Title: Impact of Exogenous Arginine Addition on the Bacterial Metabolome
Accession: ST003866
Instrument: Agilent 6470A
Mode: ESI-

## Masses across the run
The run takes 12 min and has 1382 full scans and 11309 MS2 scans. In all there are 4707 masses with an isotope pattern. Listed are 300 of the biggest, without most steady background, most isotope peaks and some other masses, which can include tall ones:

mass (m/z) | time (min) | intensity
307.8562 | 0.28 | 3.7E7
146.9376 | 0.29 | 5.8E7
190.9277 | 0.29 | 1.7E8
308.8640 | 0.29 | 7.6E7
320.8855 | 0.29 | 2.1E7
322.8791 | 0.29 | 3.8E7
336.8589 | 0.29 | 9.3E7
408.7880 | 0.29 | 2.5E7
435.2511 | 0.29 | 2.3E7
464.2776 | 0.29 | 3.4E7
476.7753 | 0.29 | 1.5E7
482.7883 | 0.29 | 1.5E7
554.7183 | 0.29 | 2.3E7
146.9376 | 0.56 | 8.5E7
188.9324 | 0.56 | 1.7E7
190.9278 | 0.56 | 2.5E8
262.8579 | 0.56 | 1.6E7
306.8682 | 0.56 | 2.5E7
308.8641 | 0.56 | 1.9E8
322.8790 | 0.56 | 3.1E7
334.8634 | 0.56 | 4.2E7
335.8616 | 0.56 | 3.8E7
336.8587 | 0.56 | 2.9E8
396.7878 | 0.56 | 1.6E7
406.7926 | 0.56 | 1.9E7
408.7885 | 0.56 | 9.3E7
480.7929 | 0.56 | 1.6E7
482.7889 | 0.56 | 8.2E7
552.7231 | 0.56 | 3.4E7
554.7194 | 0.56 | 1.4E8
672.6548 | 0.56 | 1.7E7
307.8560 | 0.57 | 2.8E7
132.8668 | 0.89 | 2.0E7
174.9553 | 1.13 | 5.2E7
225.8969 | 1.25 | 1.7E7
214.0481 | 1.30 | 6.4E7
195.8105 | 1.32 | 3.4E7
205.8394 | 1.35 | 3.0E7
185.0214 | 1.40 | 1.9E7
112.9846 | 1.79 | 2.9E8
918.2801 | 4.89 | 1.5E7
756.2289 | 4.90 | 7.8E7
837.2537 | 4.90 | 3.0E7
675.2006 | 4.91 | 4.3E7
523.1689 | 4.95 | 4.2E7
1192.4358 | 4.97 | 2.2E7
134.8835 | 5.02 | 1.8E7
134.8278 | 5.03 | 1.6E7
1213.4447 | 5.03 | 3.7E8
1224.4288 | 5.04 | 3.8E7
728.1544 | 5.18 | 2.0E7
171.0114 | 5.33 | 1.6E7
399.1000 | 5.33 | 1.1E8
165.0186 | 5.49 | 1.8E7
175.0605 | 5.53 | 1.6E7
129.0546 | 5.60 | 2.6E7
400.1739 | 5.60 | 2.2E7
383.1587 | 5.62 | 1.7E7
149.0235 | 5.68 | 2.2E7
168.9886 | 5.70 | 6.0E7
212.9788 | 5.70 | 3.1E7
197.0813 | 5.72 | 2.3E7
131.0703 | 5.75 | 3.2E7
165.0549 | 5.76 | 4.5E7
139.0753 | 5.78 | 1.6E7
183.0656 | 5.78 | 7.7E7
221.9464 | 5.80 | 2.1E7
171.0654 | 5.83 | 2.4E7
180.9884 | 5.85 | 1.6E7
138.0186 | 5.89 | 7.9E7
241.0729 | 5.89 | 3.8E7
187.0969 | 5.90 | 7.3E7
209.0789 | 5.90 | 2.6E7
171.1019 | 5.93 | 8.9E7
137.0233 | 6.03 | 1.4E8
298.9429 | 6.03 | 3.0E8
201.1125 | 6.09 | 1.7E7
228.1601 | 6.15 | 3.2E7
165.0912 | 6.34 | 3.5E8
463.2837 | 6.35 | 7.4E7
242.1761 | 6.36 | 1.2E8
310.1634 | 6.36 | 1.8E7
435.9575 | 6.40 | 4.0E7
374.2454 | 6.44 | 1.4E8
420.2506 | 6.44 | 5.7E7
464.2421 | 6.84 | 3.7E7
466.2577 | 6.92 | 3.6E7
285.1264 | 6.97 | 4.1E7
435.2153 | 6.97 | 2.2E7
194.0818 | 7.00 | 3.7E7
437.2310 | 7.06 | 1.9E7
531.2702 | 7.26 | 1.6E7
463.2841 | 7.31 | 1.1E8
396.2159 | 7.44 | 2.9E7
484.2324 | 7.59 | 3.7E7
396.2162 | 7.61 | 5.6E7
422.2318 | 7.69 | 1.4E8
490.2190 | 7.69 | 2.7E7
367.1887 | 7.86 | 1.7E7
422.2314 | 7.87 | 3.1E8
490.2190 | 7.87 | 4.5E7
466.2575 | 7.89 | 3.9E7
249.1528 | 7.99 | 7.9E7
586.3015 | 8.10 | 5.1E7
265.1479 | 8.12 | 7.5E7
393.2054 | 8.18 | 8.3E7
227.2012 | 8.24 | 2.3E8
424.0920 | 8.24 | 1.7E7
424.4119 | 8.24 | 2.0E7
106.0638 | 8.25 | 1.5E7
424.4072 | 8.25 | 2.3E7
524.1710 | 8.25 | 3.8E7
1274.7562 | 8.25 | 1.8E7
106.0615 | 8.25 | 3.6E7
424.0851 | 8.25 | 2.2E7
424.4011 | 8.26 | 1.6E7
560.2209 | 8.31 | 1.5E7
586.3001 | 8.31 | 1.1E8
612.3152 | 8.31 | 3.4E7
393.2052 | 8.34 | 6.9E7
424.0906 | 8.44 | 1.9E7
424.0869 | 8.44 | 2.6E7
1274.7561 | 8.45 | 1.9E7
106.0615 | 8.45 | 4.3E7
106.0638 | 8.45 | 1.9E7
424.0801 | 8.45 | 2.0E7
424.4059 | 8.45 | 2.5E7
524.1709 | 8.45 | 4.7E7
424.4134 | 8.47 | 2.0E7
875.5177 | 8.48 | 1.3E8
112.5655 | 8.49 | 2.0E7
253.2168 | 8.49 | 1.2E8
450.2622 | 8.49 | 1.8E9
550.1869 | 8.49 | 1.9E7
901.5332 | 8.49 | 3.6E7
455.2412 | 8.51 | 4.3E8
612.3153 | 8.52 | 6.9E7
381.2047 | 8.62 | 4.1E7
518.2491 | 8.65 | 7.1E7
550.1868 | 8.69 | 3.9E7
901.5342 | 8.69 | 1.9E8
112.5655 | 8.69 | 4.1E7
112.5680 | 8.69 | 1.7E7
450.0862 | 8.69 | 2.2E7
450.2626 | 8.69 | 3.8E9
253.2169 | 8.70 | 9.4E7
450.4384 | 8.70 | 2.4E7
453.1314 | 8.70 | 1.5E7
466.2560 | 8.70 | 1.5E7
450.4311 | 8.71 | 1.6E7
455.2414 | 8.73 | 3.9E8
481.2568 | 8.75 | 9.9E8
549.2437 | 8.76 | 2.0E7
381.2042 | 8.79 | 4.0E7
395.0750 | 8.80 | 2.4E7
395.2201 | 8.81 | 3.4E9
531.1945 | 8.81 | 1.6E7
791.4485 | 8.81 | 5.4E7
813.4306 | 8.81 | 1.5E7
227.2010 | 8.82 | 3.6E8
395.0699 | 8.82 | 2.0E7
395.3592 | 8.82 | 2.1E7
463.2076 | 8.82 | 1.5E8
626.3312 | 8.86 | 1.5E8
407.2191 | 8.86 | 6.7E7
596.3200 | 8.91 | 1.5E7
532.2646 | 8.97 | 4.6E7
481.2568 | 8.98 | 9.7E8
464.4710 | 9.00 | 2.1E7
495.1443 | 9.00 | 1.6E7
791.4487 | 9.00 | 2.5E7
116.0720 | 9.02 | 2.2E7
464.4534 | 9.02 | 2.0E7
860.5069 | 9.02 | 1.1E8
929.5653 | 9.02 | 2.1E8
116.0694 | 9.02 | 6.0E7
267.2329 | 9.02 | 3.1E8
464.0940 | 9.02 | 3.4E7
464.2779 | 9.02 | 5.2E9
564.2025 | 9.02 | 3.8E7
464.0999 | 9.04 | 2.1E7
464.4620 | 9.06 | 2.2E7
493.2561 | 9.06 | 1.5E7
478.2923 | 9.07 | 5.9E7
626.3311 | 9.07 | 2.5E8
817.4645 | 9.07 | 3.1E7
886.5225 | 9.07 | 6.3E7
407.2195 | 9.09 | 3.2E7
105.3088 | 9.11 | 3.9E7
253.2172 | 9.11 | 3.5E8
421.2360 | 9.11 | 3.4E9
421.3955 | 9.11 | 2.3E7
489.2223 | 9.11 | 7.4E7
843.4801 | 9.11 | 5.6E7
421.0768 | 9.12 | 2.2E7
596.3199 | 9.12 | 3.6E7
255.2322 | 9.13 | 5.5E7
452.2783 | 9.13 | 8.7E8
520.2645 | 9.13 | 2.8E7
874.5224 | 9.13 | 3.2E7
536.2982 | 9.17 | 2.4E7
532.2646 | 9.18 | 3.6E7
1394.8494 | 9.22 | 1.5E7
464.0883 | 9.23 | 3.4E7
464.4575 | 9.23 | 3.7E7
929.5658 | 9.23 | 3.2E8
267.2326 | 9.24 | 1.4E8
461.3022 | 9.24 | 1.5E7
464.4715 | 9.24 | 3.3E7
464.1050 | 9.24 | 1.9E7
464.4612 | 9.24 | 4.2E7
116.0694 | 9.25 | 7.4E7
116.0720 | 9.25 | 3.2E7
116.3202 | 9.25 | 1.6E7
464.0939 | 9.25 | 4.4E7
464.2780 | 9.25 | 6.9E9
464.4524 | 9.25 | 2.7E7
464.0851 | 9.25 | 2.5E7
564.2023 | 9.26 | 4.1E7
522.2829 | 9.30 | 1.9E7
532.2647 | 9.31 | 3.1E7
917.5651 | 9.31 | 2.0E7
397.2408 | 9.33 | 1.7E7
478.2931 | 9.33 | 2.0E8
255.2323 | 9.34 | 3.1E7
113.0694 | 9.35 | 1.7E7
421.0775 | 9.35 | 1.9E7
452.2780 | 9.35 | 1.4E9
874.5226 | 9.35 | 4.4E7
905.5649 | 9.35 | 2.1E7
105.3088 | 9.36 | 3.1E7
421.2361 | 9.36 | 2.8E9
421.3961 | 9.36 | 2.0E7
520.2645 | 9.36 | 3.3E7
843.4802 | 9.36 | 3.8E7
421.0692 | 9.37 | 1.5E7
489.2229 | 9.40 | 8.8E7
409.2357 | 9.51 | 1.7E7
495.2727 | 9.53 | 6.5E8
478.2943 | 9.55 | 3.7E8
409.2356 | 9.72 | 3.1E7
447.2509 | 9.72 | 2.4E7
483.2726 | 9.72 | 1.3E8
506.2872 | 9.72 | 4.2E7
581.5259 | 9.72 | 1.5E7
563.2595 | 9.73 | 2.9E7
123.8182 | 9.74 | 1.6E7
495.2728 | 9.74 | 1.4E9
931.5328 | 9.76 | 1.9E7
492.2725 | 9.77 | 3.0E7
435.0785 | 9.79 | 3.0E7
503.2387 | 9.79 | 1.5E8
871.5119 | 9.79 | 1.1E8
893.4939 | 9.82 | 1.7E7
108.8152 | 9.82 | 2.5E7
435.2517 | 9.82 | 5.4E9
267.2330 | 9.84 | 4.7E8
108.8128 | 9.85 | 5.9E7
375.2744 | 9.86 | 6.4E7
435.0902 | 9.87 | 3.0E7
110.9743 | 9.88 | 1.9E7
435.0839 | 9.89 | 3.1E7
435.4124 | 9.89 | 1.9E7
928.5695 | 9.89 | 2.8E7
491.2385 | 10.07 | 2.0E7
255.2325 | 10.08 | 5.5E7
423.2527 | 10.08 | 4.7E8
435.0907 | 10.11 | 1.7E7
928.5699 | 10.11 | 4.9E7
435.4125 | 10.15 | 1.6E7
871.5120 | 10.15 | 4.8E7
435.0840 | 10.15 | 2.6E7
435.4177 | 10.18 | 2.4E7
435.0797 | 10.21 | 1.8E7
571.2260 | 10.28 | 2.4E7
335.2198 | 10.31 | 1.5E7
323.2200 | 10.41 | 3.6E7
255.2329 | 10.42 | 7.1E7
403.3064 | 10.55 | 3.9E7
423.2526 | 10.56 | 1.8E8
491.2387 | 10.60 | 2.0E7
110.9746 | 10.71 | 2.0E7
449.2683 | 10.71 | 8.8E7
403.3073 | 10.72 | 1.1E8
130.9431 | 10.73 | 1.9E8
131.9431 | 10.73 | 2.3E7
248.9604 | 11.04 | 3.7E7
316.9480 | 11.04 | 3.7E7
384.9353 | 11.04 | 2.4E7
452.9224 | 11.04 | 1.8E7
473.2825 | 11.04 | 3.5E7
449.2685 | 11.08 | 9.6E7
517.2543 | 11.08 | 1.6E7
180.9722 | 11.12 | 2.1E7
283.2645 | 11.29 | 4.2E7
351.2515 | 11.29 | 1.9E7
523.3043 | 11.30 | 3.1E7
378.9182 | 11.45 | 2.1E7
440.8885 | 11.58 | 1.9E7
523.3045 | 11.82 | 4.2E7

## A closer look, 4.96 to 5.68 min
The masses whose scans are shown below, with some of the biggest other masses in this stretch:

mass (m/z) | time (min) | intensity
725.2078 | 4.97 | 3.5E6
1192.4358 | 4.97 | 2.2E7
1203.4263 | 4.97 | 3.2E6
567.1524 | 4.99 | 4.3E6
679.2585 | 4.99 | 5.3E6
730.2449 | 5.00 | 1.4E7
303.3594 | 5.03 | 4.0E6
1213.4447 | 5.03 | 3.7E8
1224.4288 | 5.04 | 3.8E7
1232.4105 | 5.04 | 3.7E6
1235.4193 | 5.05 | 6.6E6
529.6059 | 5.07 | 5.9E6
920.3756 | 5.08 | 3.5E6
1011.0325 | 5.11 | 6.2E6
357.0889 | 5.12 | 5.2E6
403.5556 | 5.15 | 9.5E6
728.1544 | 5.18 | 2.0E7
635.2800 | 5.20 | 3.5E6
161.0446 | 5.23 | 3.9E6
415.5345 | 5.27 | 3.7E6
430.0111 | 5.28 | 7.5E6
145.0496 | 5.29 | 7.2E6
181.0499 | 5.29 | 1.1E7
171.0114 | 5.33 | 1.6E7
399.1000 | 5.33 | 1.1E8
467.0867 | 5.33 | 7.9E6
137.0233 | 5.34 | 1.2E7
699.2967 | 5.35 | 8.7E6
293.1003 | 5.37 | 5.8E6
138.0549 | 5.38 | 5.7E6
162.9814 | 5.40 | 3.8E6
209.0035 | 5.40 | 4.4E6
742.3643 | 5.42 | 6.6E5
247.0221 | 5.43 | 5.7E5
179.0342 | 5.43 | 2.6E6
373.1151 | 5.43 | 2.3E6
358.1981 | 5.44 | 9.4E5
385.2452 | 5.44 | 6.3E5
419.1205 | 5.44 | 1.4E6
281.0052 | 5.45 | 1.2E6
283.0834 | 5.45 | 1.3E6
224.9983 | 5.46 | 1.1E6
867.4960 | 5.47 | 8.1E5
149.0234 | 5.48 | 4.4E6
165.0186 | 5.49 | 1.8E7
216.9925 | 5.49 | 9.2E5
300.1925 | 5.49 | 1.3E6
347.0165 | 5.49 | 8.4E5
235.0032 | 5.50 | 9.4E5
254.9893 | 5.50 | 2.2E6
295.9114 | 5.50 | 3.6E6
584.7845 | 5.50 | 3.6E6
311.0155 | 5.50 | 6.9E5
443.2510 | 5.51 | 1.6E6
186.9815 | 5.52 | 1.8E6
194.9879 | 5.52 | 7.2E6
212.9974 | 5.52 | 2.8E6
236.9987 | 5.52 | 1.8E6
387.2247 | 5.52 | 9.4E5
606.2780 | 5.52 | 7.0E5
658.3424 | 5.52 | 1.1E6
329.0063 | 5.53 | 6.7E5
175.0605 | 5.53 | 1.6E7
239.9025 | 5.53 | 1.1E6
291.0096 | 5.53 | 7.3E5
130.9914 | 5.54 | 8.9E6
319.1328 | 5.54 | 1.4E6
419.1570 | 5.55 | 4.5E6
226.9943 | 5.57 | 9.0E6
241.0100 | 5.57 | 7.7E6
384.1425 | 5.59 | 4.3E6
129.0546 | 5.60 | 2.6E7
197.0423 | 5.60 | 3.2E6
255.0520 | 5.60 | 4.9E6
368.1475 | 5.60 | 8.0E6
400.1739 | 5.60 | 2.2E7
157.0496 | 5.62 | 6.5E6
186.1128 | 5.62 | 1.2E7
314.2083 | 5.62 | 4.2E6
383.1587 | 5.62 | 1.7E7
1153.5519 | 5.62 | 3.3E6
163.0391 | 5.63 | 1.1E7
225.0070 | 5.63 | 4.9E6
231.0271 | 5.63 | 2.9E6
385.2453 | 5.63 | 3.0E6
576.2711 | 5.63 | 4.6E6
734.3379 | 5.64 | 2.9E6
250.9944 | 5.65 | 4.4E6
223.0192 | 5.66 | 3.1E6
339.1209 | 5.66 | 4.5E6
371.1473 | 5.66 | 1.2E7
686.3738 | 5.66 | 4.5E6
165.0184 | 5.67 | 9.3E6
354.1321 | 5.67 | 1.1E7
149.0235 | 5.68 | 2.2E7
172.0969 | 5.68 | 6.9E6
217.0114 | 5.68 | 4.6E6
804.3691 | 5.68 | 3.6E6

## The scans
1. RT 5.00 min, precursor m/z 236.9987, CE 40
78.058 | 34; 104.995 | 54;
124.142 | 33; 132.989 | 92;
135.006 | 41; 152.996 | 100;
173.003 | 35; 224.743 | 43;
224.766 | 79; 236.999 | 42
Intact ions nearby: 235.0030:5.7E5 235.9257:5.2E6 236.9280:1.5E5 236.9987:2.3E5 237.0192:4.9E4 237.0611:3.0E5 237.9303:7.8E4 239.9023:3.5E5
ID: Tentative composition C6H3F6O3-. (p = 0.65) The spectrum may be mixed.
Assigned peaks:
  104.995 = C4F3- (loss of C2H3F3O3)
  132.989 = C5F3O-
  152.996 = C5HF4O- (loss of CH2F2O2)
  173.003 = C5H2F5O- (loss of CHFO2)
  236.999 = precursor

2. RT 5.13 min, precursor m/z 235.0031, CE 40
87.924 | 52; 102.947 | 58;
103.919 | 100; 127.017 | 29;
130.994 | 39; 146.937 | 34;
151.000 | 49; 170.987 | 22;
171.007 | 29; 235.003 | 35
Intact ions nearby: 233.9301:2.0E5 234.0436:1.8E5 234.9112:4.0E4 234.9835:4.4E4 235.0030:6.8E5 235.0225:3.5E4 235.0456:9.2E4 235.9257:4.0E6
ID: Reads as inorganic or metal-containing ion. (p = 0.80)

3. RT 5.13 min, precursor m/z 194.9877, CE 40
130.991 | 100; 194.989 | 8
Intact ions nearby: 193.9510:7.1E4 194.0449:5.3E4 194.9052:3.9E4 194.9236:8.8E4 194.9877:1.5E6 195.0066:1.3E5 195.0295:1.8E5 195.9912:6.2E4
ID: Tentative composition C4HF6O2-. (p = 0.64).
Assigned peaks:
  130.991 = C3F5- (loss of CHFO2)
  194.989 = precursor
Candidates for C4H2F6O2 [M-H]-, with the chance of each:
  28% 3,3,3-trifluoro-2-(trifluoromethyl)propanoic acid, O=C(O)C(C(F)(F)F)C(F)(F)F
  72% none of these

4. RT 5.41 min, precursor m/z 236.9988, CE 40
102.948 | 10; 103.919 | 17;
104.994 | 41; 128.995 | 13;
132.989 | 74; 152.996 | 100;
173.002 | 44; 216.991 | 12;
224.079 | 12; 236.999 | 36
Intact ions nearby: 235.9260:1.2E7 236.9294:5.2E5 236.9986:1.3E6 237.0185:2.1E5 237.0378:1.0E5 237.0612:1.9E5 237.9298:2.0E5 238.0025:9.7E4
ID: The ion is C6H3F6O3-. (p = 0.98).
Assigned peaks:
  104.994 = C4F3- (loss of C2H3F3O3)
  132.989 = C5F3O-
  152.996 = C5HF4O- (loss of CH2F2O2)
  173.002 = C5H2F5O- (loss of CHFO2)
  216.991 = C6H2F5O3- (loss of HF)
  236.999 = precursor

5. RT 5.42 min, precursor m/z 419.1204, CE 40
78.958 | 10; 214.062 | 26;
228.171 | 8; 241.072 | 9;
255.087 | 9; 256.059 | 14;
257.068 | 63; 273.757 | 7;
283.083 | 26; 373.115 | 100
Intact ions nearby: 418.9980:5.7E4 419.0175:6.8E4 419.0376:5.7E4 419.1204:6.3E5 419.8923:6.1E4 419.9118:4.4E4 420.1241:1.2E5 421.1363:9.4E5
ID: Tentative composition C18H19N4O8-. This ion alone may not settle the call. (p = 0.90).
Assigned peaks:
  214.062 = C11H8N3O2-
  257.068 = C12H9N4O3- (loss of C6H10O5)
  283.083 = C14H11N4O3- (loss of C4H8O5)
  373.115 = C17H17N4O6- (loss of CH2O2)

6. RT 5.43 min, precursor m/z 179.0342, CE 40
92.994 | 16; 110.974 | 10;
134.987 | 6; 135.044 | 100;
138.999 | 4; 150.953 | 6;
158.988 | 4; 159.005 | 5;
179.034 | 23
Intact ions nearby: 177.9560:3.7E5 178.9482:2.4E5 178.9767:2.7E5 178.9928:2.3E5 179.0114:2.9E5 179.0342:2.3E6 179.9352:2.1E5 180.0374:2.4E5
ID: C9H7O4-; most likely C9H8O4 as [M-H]-. No structure assigned. (p = 0.99).
Assigned peaks:
  135.044 = C8H7O2- (loss of CO2)
  179.034 = precursor

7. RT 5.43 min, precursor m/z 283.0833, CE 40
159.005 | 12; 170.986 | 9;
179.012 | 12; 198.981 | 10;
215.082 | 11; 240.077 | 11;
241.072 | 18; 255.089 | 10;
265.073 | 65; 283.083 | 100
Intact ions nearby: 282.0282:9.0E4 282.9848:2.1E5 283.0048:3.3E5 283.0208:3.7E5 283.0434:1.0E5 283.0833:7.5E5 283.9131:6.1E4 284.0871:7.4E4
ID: Elutes with scan 5, which has this ion among its fragments, so it may be a piece broken off in the ion source. From this scan alone: C14H11N4O3-; most likely C14H12N4O3 as [M-H]-. No structure assigned. (p = 0.70) The spectrum may be mixed.
Assigned peaks:
  215.082 = C12H11N2O2- (loss of C2N2O)
  240.077 = C13H10N3O2- (loss of HNCO)
  241.072 = C12H9N4O2- (loss of C2H2O)
  255.089 = C13H11N4O2- (loss of CO)
  265.073 = C14H9N4O2- (loss of H2O)
  283.083 = precursor

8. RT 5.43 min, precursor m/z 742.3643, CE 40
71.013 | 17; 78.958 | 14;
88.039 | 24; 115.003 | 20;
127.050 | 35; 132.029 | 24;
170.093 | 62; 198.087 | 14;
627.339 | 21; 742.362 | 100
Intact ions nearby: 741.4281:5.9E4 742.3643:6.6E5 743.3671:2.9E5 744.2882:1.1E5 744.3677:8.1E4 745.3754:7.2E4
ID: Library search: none. Formula: undetermined.

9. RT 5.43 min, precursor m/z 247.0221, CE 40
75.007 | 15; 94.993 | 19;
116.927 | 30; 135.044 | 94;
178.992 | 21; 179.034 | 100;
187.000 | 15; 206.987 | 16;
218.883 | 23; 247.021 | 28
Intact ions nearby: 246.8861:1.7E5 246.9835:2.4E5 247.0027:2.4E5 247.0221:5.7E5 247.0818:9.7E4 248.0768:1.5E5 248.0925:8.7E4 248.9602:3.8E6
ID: The ion is C10H8NaO6-. This ion alone may not settle the call. (p = 0.97).
Assigned peaks:
  75.007 = C2H3O3- (loss of C8H5NaO3)
  135.044 = C8H7O2- (loss of C2HNaO4)
  179.034 = C9H7O4- (loss of CHNaO2)
  247.021 = precursor

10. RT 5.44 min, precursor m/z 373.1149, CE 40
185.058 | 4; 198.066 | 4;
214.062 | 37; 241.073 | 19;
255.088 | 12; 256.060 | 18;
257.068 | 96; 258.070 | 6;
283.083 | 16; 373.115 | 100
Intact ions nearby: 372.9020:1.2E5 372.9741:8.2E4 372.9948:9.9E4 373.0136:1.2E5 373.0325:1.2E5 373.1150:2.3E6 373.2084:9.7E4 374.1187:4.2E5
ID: Comes out with scan 5, whose fragments include this mass, so it may be a piece broken off in the ion source. From this scan alone: C17H17N4O6-; most likely C17H18N4O6 as [M-H]-. No structure assigned. (p = 0.91).
Assigned peaks:
  198.066 = C11H8N3O- (loss of C6H9NO5)
  214.062 = C11H8N3O2- (loss of C6H9NO4)
  241.073 = C12H9N4O2- (loss of C5H8O4)
  256.060 = C14H10NO4- (loss of C3H7N3O2)
  257.068 = C12H9N4O3- (loss of C5H8O3)
  283.083 = C14H11N4O3- (loss of C3H6O3)
  373.115 = precursor

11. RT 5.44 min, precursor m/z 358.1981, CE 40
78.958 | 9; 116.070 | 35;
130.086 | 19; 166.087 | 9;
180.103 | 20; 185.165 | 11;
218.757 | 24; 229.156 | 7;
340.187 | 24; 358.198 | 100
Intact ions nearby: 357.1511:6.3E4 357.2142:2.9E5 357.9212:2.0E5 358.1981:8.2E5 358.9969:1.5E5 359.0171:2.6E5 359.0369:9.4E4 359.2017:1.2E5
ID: C16H28N3O6-; most likely C16H29N3O6 as [M-H]-. No structure assigned. (p = 0.96).
Assigned peaks:
  116.070 = C5H10NO2-
  130.086 = C6H12NO2-
  166.087 = C9H12NO2- (loss of C7H16N2O4)
  180.103 = C10H14NO2- (loss of C6H14N2O4)
  185.165 = C10H21N2O- (loss of C6H7NO5)
  229.156 = C11H21N2O3- (loss of C5H7NO3)
  340.187 = C16H26N3O5- (loss of H2O)
  358.198 = precursor
Candidates for C16H29N3O6 [M-H]-, with the chance of each:
  18% Glu-Leu-Val, CC(C)CC(NC(=O)C(N)CCC(=O)O)C(=O)NC(C(=O)O)C(C)C
  10% Glu-Ile-Val, CCC(C)C(NC(=O)C(N)CCC(=O)O)C(=O)NC(C(=O)O)C(C)C
  72% none of these

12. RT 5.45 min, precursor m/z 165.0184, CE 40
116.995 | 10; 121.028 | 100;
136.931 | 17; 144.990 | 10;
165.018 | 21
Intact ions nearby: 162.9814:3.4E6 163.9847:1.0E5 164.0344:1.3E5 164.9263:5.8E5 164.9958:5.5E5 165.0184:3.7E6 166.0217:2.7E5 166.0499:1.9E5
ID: C8H5O4-; most likely C8H6O4 as [M-H]-. No structure assigned. (p = 0.90).
Assigned peaks:
  121.028 = C7H5O2- (loss of CO2)
  165.018 = precursor
Candidates for C8H6O4 [M-H]-, with the chance of each:
  27% Terephthalic acid, O=C(O)c1ccc(C(=O)O)cc1
  73% none of these

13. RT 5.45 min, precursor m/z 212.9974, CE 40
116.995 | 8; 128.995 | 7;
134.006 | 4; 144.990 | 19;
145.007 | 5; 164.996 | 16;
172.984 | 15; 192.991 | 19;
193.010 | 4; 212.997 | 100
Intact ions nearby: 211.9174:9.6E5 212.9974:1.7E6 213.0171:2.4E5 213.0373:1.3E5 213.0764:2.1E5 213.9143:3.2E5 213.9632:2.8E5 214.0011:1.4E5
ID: C7H2F5O2-; most likely C7H3F5O2 as [M-H]-. No structure assigned. (p = 0.87).
Assigned peaks:
  116.995 = C5F3- (loss of C2H2F2O2)
  164.996 = C6HF4O- (loss of CHFO)
  192.991 = C7HF4O2- (loss of HF)
  212.997 = precursor

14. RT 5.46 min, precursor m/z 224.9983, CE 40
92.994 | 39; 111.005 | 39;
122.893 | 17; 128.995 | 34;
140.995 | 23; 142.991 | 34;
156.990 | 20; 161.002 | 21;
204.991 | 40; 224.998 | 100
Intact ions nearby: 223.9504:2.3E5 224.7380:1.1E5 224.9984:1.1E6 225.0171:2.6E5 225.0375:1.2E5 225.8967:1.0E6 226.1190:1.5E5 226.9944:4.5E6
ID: Tentative composition C5H3F6O3-. (p = 0.75).
Assigned peaks:
  92.994 = C3F3- (loss of C2H3F3O3)
  111.005 = C3H2F3O- (loss of C2HF3O2)
  128.995 = C3HF4O- (loss of C2H2F2O2)
  140.995 = C4HF4O- (loss of CH2F2O2)
  142.991 = C4F5- (loss of CH3FO3)
  161.002 = C4H2F5O- (loss of CHFO2)
  204.991 = C5H2F5O3- (loss of HF)
  224.998 = precursor

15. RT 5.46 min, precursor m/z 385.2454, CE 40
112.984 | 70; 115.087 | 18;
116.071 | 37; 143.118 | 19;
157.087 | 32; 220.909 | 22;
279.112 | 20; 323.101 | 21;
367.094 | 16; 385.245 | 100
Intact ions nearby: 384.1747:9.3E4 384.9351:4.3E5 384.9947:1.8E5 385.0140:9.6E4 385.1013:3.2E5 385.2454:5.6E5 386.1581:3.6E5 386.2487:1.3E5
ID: The ion is C18H33N4O5-. A better scan would help confirm this. The spectrum may be mixed.

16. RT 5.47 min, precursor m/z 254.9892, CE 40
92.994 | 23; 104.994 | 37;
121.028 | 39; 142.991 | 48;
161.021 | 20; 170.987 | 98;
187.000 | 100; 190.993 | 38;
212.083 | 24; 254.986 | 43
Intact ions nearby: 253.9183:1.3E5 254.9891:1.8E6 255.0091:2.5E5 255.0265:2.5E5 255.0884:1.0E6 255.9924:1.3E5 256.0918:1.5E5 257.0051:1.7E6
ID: Tentative composition C6H2F7O3-. (p = 0.75).
Assigned peaks:
  92.994 = C3F3- (loss of C3H2F4O3)
  104.994 = C4F3- (loss of C2H2F4O3)
  142.991 = C4F5- (loss of C2H2F2O3)
  190.993 = C5HF6O- (loss of CHFO2)
  254.986 = precursor

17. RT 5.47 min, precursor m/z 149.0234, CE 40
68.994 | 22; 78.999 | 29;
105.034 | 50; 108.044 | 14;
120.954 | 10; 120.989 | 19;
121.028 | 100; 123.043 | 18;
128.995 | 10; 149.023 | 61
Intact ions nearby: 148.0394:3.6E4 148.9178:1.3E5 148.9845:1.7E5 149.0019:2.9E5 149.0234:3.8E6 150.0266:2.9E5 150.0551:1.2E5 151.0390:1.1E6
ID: The ion is C8H5O3-. (p = 0.92).
Assigned peaks:
  105.034 = C7H5O- (loss of CO2)
  121.028 = C7H5O2- (loss of CO)
  149.023 = precursor

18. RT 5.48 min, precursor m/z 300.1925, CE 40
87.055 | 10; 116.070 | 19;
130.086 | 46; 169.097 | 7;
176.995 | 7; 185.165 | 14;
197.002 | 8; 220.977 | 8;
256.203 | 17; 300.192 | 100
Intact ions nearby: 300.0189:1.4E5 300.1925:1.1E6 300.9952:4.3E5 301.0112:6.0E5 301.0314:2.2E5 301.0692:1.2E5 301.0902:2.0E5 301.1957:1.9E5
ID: C14H26N3O4-; most likely C14H27N3O4 as [M-H]-. No structure assigned. (p = 0.97).
Assigned peaks:
  87.055 = C3H7N2O-
  116.070 = C5H10NO2- (loss of C9H16N2O2)
  130.086 = C6H12NO2- (loss of C8H14N2O2)
  169.097 = C8H13N2O2- (loss of C6H13NO2)
  185.165 = C10H21N2O- (loss of C4H5NO3)
  256.203 = C13H26N3O2- (loss of CO2)
  300.192 = precursor

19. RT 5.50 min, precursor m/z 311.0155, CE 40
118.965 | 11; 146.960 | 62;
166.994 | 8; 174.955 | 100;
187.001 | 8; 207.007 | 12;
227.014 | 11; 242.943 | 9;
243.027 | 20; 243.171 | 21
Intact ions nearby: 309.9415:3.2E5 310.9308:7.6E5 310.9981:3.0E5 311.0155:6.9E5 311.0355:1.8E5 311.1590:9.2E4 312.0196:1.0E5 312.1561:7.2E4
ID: Tentative composition C9H6F7O4-. This ion alone may not settle the call. Much of the strong signal is not assigned to this ion. The spectrum may be mixed.

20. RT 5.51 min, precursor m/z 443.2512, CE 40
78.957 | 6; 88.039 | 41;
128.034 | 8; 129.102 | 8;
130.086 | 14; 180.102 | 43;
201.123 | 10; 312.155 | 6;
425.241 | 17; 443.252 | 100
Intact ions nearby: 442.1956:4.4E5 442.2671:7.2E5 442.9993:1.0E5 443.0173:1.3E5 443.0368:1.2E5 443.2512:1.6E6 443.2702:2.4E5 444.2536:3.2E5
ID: C20H35N4O7-; most likely C19H34N4O5 as [M+HCOO]-. No structure assigned. This ion alone may not settle the call. (p = 0.89).
Assigned peaks:
  88.039 = C3H6NO2-
  129.102 = C6H13N2O-
  130.086 = C6H12NO2-
  180.102 = C10H14NO2-
  201.123 = C9H17N2O3-
  312.155 = C14H22N3O5- (loss of C6H13NO2)
  425.241 = C20H33N4O6- (loss of H2O)
  443.252 = precursor

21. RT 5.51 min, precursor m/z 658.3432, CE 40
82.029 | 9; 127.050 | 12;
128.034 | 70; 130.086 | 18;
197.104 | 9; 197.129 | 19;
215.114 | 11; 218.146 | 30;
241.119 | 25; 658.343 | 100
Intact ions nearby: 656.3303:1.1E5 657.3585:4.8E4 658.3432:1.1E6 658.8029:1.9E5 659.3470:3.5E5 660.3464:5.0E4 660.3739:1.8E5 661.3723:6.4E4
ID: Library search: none. Formula: undetermined.

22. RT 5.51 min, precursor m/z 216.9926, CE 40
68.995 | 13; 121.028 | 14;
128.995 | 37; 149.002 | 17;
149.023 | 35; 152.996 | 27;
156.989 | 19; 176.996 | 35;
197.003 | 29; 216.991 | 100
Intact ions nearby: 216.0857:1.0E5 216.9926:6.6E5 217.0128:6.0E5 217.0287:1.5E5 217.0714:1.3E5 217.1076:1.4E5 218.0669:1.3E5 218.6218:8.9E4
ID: Tentative composition C6H2F5O3-. This ion alone may not settle the call. (p = 0.62) The spectrum may be mixed.
Assigned peaks:
  68.995 = CF3- (loss of C5H2F2O3)
  152.996 = C5HF4O- (loss of CHFO2)
  216.991 = precursor

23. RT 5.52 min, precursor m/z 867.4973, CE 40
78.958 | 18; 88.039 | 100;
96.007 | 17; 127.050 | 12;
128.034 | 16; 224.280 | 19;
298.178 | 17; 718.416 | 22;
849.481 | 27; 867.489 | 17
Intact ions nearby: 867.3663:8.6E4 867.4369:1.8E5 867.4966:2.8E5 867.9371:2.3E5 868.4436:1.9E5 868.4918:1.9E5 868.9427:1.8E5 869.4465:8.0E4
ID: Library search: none. Formula: undetermined. The spectrum may be mixed.

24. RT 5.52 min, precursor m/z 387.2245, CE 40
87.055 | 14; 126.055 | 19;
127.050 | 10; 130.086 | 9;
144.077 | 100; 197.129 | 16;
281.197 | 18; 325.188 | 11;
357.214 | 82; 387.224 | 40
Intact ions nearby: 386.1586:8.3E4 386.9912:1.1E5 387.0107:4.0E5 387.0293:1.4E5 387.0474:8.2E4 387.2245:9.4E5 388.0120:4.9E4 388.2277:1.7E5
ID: C17H31N4O6-; most likely C17H32N4O6 as [M-H]-. No structure assigned. (p = 0.94).
Assigned peaks:
  87.055 = C3H7N2O-
  126.055 = C6H8NO2-
  127.050 = C5H7N2O2-
  130.086 = C6H12NO2-
  144.077 = C5H10N3O2-
  197.129 = C10H17N2O2- (loss of C7H14N2O4)
  357.214 = C16H29N4O5- (loss of CH2O)
  387.224 = precursor

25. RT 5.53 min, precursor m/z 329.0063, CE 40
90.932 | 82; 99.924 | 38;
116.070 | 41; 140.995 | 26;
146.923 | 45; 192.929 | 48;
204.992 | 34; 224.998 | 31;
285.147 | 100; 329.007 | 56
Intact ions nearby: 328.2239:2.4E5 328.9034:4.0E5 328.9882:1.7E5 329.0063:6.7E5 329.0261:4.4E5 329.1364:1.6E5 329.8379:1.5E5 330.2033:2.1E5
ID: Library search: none. Formula: undetermined. The spectrum may be mixed.

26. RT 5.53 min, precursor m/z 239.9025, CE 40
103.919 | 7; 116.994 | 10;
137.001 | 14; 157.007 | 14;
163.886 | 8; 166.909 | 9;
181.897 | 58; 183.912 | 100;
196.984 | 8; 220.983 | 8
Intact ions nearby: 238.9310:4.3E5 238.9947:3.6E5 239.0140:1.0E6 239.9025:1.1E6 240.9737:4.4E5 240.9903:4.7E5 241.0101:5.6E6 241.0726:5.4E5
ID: Probably not a sample metabolite as such: iron adduct ion, FeC3H4O7S-. (p = 0.58)

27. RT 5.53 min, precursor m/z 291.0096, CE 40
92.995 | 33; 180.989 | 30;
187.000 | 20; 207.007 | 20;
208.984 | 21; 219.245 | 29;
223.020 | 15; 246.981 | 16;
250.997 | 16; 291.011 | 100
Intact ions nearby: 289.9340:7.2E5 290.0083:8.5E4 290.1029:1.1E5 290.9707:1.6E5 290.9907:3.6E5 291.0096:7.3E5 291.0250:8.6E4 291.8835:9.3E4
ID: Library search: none. Formula: undetermined. The spectrum may be mixed.

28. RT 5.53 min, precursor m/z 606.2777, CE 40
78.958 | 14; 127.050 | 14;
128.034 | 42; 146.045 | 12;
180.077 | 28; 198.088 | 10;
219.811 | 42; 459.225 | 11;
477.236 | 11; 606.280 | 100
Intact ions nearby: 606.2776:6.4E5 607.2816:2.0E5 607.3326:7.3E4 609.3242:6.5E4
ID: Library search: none. Formula: undetermined. Mass differences fit C5H7NO3 to 477.236.

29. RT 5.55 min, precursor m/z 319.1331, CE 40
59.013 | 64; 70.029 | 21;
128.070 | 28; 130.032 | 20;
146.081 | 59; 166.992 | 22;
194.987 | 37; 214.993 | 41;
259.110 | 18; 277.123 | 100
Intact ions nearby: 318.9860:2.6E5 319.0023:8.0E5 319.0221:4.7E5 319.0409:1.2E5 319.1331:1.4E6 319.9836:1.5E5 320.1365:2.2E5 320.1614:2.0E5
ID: The ion is C13H23N2O5S-. (p = 1.00).
Assigned peaks:
  59.013 = C2H3O2-
  70.029 = C3H4NO-
  128.070 = C6H10NO2- (loss of C7H13NO3S)
  130.032 = C5H8NOS- (loss of C8H15NO4)
  146.081 = C6H12NO3- (loss of C7H11NO2S)
  259.110 = C11H19N2O3S- (loss of C2H4O2)
  277.123 = C11H21N2O4S- (loss of C2H2O)

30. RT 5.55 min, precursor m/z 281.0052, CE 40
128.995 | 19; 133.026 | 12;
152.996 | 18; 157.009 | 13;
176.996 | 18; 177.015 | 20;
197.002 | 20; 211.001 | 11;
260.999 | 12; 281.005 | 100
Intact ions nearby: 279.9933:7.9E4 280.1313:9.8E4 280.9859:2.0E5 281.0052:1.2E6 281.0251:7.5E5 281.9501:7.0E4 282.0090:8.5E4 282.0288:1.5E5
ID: Tentative composition C8H4F7O3-. This ion alone may not settle the call. (p = 0.79).
Assigned peaks:
  133.026 = C6H4F3- (loss of C2F4O3)
  176.996 = C7HF4O-
  211.001 = C7H3F4O3- (loss of CHF3)
  260.999 = C8H3F6O3- (loss of HF)
  281.005 = precursor

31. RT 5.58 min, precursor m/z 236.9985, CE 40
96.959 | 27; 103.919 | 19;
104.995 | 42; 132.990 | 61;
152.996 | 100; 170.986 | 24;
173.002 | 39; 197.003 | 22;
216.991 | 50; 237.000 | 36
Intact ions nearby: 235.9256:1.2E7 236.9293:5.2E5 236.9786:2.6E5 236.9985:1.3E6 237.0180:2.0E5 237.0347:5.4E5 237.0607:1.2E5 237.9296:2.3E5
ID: The ion is C6H3F6O3-. (p = 0.98).
Assigned peaks:
  104.995 = C4F3- (loss of C2H3F3O3)
  132.990 = C5F3O-
  152.996 = C5HF4O- (loss of CH2F2O2)
  170.986 = C5F5O- (loss of CH3FO2)
  173.002 = C5H2F5O- (loss of CHFO2)
  216.991 = C6H2F5O3- (loss of HF)
  237.000 = precursor

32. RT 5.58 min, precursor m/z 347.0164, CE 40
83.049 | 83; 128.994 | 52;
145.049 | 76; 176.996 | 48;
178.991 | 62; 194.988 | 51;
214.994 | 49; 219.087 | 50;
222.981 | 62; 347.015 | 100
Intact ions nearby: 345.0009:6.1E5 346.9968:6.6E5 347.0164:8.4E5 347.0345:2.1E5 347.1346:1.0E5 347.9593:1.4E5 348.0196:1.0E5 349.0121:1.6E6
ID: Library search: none. Formula candidates: C15H11N2O4S2-, score 0.30. The spectrum may be mixed.

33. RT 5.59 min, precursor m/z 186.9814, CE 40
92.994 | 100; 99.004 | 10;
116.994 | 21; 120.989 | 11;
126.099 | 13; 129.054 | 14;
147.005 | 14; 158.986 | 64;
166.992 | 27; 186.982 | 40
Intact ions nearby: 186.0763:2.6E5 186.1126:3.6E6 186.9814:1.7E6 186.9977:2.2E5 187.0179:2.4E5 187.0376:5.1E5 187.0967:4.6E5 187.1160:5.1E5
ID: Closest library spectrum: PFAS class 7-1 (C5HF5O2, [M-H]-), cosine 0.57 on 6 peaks; too weak to name it. Formula: undetermined. Mass differences fit CO to 158.986. The spectrum may be mixed.

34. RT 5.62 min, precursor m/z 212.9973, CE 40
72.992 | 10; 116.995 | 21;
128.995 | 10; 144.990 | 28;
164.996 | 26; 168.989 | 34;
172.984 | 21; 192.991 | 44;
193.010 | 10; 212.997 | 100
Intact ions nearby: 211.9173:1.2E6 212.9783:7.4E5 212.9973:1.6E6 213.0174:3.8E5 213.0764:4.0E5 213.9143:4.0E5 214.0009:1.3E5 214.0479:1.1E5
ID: The ion is C7H2F5O2-. A better scan would help confirm this. (p = 0.93) The spectrum may be mixed.
Assigned peaks:
  116.995 = C5F3- (loss of C2H2F2O2)
  164.996 = C6HF4O- (loss of CHFO)
  192.991 = C7HF4O2- (loss of HF)
  212.997 = precursor

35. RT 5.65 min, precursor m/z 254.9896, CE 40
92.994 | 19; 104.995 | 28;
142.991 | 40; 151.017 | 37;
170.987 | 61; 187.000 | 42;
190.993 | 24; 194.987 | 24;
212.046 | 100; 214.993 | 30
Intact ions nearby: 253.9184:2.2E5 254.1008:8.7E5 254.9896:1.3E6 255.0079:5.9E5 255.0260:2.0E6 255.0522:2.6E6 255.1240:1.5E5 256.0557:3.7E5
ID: Tentative composition C6H2F7O3-. A better scan would help confirm this. (p = 0.74) The spectrum may be mixed.
Assigned peaks:
  92.994 = C3F3- (loss of C3H2F4O3)
  104.995 = C4F3- (loss of C2H2F4O3)
  142.991 = C4F5- (loss of C2H2F2O3)
  190.993 = C5HF6O- (loss of CHFO2)
  194.987 = C4HF6O2- (loss of C2HFO)

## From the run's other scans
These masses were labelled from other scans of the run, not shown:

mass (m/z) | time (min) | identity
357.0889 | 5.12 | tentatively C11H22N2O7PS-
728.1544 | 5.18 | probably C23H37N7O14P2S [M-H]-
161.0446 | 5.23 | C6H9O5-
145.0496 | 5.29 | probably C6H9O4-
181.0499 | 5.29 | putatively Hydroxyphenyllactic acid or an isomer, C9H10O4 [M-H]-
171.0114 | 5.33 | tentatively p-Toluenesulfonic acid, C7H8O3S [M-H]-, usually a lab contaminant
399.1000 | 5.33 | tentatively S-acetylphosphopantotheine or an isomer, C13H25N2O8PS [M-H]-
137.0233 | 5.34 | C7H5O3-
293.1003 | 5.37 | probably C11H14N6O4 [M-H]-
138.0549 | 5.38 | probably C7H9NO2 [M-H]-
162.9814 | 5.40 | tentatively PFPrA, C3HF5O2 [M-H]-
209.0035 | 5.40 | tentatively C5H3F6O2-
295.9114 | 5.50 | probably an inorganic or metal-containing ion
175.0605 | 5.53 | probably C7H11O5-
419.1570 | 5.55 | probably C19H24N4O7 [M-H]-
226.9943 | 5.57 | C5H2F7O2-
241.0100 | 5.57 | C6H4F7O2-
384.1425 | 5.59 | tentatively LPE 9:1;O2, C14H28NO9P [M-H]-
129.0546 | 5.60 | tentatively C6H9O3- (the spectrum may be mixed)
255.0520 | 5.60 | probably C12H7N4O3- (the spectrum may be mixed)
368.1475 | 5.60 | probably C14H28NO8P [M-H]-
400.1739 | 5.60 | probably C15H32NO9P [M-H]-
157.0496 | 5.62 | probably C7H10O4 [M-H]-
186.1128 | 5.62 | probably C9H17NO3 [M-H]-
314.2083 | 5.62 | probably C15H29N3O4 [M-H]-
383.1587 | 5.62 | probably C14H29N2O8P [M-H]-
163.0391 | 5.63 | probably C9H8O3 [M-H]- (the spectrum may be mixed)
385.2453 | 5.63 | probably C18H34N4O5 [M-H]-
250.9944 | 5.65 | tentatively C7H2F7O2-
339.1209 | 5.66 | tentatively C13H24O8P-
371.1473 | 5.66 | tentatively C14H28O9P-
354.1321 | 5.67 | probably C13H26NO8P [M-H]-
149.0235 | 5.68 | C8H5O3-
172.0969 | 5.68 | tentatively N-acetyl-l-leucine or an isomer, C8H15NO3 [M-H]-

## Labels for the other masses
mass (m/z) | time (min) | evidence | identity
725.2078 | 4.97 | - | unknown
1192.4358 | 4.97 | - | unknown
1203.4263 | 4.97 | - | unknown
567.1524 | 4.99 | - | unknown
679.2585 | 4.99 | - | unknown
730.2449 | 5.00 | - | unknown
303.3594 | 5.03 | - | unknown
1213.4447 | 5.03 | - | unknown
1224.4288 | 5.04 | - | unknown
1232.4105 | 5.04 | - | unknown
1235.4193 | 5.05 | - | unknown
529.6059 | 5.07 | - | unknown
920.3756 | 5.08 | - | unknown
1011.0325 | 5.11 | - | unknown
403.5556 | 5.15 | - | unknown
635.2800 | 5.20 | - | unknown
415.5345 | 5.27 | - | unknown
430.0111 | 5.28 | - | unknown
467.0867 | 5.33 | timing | probably [M-H+HCOONa]- of the molecule that gives 399.1000 (tentatively S-acetylphosphopantotheine or an isomer)
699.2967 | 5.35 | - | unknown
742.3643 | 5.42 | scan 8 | unknown
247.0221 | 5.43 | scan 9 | probably C10H8NaO6-
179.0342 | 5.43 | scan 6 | probably C9H8O4 [M-H]-
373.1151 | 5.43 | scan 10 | probably C17H18N4O6 [M-H]-
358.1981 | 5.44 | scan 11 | probably C16H29N3O6 [M-H]-
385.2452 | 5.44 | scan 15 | probably C18H33N4O5- (the spectrum may be mixed)
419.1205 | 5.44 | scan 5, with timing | probably [M+HCOO]- of the molecule that gives 373.1151 (C17H18N4O6)
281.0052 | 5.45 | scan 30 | tentatively C8H4F7O3-
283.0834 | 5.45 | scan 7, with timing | C14H11N4O3-, probably an in-source fragment of the molecule that gives 373.1151 (C17H18N4O6)
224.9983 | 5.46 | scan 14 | tentatively C5H3F6O3-
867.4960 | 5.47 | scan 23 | unknown
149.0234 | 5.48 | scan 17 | C8H5O3-
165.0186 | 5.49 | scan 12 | probably C8H6O4 [M-H]-
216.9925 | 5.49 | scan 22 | tentatively C6H2F5O3- (the spectrum may be mixed)
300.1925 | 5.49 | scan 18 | probably C14H27N3O4 [M-H]-
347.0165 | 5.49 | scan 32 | unknown
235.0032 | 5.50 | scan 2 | probably an inorganic or metal-containing ion
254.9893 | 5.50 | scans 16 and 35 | tentatively C6H2F7O3-
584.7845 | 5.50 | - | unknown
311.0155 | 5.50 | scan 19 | tentatively C9H6F7O4- (the spectrum may be mixed)
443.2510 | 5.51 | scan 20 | probably C19H34N4O5 [M+HCOO]-
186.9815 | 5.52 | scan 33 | unknown
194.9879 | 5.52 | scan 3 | tentatively C4HF6O2-
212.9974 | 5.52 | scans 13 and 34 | probably C7H3F5O2 [M-H]-
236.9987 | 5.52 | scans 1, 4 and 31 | tentatively C6H3F6O3- (the spectrum may be mixed)
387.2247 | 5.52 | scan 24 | probably C17H32N4O6 [M-H]-
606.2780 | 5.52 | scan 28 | unknown
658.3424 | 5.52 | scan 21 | unknown
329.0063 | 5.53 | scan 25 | unknown
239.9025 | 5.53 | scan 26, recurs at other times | probably an iron adduct ion (perhaps background, or a peak's tail)
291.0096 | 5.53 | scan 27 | unknown
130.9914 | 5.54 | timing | probably an in-source fragment of the molecule that gives 194.9879 (tentatively C4HF6O2-)
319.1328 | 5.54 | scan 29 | C13H23N2O5S-
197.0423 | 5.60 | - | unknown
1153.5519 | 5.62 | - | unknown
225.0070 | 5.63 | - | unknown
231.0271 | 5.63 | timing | probably [M-H+HCOONa]- of the molecule that gives 163.0391 (C9H8O3)
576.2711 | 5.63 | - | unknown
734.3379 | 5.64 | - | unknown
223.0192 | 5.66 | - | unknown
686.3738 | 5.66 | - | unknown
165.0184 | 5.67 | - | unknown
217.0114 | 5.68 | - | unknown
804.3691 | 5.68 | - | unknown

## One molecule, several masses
- At 5.33 min, 2 masses probably come from one molecule, tentatively S-acetylphosphopantotheine or an isomer (C13H25N2O8PS): 399.1000 [M-H]- and 467.0867 [M-H+HCOONa]-.
- At 5.43 min, 3 masses probably come from one molecule, C17H18N4O6: 373.1151 [M-H]-, 419.1205 [M+HCOO]- and 283.0834 fragment.
- At 5.63 min, 2 masses probably come from one molecule, C9H8O3: 163.0391 [M-H]- and 231.0271 [M-H+HCOONa]-.